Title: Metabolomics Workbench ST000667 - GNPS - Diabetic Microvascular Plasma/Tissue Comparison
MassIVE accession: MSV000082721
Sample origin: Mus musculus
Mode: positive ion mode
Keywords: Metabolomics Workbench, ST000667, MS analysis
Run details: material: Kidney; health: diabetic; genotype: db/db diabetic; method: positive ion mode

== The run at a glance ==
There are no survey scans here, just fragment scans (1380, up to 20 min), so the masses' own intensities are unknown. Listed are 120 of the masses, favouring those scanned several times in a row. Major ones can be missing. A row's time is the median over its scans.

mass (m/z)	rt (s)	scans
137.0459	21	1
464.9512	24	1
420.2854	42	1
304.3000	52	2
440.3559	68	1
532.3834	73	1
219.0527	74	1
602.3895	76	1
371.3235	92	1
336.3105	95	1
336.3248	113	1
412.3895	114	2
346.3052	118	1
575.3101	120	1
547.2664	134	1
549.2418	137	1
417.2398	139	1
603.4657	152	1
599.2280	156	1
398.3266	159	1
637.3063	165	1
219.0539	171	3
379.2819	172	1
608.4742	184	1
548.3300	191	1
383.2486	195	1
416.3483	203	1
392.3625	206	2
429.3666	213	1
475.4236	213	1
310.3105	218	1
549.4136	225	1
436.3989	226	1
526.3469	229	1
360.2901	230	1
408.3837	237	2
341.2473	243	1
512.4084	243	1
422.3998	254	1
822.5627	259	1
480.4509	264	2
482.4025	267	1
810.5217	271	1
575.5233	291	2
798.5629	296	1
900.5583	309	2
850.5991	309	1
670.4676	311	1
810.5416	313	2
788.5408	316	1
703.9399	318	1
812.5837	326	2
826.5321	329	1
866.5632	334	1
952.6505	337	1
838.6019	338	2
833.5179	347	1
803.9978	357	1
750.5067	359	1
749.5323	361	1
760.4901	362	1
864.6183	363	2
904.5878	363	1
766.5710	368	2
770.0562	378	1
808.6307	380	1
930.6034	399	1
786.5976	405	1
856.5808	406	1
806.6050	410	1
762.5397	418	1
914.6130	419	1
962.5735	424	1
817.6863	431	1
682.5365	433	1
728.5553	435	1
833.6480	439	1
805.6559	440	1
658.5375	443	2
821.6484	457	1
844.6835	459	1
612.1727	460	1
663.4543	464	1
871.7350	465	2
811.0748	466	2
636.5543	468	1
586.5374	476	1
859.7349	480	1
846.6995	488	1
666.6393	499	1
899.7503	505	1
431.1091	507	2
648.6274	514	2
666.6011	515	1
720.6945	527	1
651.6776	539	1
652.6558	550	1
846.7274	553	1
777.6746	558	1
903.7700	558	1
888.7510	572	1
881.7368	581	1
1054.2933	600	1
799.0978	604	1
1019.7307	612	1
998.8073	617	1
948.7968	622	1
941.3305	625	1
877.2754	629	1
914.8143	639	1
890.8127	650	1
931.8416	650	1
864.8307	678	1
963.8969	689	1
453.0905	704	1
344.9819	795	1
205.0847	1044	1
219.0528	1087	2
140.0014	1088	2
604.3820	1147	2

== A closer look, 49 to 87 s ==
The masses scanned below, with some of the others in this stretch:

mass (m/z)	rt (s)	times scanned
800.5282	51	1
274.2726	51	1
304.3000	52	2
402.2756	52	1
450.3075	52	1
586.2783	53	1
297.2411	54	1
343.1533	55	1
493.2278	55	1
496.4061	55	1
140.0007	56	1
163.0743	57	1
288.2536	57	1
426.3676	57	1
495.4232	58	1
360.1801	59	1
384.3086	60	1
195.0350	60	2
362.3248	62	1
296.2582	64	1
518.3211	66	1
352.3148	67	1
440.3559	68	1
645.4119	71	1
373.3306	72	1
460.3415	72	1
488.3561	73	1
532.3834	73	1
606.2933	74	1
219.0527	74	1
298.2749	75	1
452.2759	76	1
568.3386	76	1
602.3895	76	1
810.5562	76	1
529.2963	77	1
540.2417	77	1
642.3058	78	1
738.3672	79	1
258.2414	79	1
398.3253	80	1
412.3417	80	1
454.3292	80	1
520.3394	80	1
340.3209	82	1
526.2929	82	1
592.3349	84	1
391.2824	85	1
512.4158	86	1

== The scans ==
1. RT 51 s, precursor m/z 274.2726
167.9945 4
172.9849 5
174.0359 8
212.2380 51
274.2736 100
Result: Ion formula probably C16H36NO2+. Estimated probability 0.78.

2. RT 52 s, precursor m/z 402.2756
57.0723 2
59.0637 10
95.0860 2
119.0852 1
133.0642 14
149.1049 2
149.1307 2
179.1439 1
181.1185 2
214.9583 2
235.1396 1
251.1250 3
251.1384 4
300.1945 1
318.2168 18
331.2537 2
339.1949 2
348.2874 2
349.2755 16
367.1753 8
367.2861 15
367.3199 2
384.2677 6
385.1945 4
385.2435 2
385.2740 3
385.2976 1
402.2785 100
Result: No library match. No formula scored well. Losses from the precursor: H2O to 384.2677. Low-mass fragments fit 95.0860 C7H11+.

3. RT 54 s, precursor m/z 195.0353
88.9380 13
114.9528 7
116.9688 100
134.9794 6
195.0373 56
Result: Likely inorganic or metal-containing ion. Estimated probability 0.80.

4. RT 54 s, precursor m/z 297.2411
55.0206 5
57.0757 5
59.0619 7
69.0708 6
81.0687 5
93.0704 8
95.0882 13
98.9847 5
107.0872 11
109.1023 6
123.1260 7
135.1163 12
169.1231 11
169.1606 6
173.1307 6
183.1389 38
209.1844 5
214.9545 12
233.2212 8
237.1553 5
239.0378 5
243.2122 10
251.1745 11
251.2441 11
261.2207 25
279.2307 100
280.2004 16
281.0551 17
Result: Fragment formulas: 279.2307 C18H31O2+, 261.2207 C18H29O+, 183.1389 C11H19O2+, 135.1163 C10H15+. Ion formula C18H33O3+; adduct and structure open. Estimated probability 1.00.

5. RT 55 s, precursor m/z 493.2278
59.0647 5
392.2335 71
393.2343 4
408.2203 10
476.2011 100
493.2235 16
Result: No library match. Tentative formulas, best first: C24H31F2N4O5+, score 0.15.

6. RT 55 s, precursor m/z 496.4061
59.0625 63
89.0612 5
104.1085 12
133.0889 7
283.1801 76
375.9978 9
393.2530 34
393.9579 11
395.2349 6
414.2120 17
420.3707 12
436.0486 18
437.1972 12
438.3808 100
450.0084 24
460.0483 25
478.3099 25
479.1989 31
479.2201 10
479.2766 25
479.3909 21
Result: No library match. No formula scored well. Low-mass fragments fit 104.1085 C5H14NO+, 89.0612 C4H9O2+.

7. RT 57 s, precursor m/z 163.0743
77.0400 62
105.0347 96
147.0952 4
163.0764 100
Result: Assigned ions: 105.0347 C7H5O+, 77.0400 C6H5+. Ion formula C10H11O2+; adduct and structure open. Estimated probability 1.00.

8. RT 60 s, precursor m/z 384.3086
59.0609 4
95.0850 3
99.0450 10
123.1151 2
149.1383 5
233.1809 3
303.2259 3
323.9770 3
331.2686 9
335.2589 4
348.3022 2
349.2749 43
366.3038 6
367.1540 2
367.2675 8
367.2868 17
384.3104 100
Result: Fragments: 367.2868 C22H39O4+, 349.2749 C22H37O3+. Ion formula C22H42NO4+; adduct and structure open. Estimated probability 0.91.

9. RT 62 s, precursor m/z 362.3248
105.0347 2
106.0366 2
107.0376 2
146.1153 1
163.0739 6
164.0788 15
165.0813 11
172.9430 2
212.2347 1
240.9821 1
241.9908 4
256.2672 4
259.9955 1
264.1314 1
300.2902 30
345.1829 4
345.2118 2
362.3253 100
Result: [M+H]+ of C20H43NO4; a weak lead is CCCCCCCCCCCCN(CCOCCO)CCOCCO or something close to it.

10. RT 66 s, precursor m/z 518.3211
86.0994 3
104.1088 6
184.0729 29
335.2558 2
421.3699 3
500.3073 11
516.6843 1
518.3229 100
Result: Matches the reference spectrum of LPC 18:3: C26H48NO7P, ion [M+H]+. Class: lysophosphatidylcholine.

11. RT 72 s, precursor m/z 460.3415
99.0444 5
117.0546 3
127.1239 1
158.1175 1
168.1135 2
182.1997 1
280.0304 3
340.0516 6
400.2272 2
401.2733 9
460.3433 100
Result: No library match. No formula scored well. Low-mass fragments fit 127.1239 C7H15N2+, 117.0546 C5H9O3+.

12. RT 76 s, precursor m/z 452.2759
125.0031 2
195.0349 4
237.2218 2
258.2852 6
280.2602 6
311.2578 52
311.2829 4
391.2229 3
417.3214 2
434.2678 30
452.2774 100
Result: Peaks explained: 434.2678 C21H41NO6P+, 391.2229 C19H36O6P+, 311.2578 C19H35O3+, 237.2218 C16H29O+. Fragments are those of a lysophosphatidylethanolamine. Mass fits LPE 16:1, C21H42NO7P, as [M+H]+. Double-bond position and branching are not determined.

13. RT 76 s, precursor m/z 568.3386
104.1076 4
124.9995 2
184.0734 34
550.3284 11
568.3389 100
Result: Peaks explained: 550.3284 C30H49NO6P+, 184.0734 C5H15NO4P+. Level 3: LPC 22:6 | C30H50NO7P | [M+H]+. Double-bond position and branching are not determined.

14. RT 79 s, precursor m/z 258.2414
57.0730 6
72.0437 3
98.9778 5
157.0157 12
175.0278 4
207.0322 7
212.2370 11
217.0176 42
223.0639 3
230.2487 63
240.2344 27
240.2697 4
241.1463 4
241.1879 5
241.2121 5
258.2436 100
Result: Assigned ions: 240.2344 C15H30NO+, 230.2487 C14H32NO+, 212.2370 C14H30N+, 72.0437 C3H6NO+. Likely formula C15H31NO2 ([M+H]+, ion C15H32NO2+). Estimated probability 0.94.

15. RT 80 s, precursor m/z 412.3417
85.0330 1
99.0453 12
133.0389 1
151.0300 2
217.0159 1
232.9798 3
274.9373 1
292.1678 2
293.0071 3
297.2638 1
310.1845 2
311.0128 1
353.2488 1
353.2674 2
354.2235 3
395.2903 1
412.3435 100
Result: Peaks explained: 353.2674 C21H37O4+, 99.0453 C5H7O2+. Ion formula probably C24H46NO4+.

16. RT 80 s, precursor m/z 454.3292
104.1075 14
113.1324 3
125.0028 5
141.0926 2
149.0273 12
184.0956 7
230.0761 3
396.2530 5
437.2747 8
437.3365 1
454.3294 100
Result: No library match. No formula scored well. Low-mass fragments fit 141.0926 C8H13O2+, 113.1324 C8H17+, 104.1075 C5H14NO+.

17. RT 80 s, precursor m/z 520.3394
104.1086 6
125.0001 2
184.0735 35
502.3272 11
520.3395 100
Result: Assigned product ions: 502.3272 C26H49NO6P+, 184.0735 C5H15NO4P+, 125.0001 C2H6O4P+, 104.1086 C5H14NO+. Lipid: LPC 18:2 (C26H50NO7P, [M+H]+).

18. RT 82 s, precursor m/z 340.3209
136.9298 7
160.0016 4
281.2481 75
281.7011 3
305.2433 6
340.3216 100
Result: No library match. Tentative formulas, best first: C21H42NO2+, score 0.42. Losses from the precursor: C3H9N to 281.2481.

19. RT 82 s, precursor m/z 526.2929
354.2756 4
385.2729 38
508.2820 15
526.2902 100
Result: Level 3: LPE 22:6 | C27H44NO7P | [M+H]+. Double-bond position and branching are not determined.

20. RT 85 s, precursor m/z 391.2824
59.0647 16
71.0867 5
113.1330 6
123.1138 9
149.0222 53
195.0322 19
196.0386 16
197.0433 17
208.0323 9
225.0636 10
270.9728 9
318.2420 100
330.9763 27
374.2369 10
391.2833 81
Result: Assigned ions: 113.1330 C8H17+, 71.0867 C5H11+. Ion formula probably C24H39O4+.

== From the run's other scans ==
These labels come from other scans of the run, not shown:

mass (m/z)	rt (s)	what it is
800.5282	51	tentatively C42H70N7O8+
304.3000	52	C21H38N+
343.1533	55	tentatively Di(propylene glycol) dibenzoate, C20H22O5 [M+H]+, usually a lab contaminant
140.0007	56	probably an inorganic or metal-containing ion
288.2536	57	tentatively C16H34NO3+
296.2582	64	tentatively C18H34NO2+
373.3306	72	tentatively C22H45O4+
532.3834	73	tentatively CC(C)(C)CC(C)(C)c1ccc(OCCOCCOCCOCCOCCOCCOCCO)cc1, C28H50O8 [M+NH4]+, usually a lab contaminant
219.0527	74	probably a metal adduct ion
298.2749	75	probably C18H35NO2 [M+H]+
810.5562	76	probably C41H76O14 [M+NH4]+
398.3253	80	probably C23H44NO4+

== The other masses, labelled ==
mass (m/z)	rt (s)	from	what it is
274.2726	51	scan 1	tentatively C16H36NO2+
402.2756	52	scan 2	unassigned
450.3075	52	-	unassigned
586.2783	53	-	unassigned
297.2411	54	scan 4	C18H33O3+
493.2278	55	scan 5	unassigned
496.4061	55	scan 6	unassigned
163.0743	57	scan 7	C10H11O2+
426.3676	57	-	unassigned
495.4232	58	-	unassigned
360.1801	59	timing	probably [M+NH4]+ of the molecule that gives 343.1533 (tentatively Di(propylene glycol) dibenzoate), usually a lab contaminant
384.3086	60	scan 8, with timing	C22H42NO4+, though it may just be [M+Na]+ of the molecule that gives 362.3248 (tentatively CCCCCCCCCCCCN(CCOCCO)CCOCCO or an isomer), usually a lab contaminant
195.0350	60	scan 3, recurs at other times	probably an inorganic or metal-containing ion (perhaps background, or a peak's tail)
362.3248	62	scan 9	tentatively CCCCCCCCCCCCN(CCOCCO)CCOCCO or an isomer, C20H43NO4 [M+H]+, usually a lab contaminant
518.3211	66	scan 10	putatively LPC 18:3, C26H48NO7P [M+H]+
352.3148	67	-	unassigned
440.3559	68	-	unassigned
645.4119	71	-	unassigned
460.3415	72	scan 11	unassigned
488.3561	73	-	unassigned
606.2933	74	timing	probably [M+K]+ of the molecule that gives 568.3386 (LPC 22:6)
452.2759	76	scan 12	LPE 16:1, C21H42NO7P [M+H]+
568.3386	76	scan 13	LPC 22:6, C30H50NO7P [M+H]+
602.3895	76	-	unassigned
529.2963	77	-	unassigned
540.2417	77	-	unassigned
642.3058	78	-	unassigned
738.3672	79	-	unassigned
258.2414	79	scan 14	probably C15H31NO2 [M+H]+
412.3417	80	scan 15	tentatively C24H46NO4+
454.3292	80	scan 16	unassigned
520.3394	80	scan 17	LPC 18:2, C26H50NO7P [M+H]+
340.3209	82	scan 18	unassigned
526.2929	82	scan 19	LPE 22:6, C27H44NO7P [M+H]+
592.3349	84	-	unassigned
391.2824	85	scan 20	tentatively C24H39O4+
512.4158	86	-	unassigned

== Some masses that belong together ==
- At 55 s, 2 masses probably come from one molecule, tentatively Di(propylene glycol) dibenzoate (C20H22O5), usually a lab contaminant: 343.1533 [M+H]+ and 360.1801 [M+NH4]+.
- At 76 s, 2 masses probably come from one molecule, LPC 22:6 (C30H50NO7P): 568.3386 [M+H]+ and 606.2933 [M+K]+.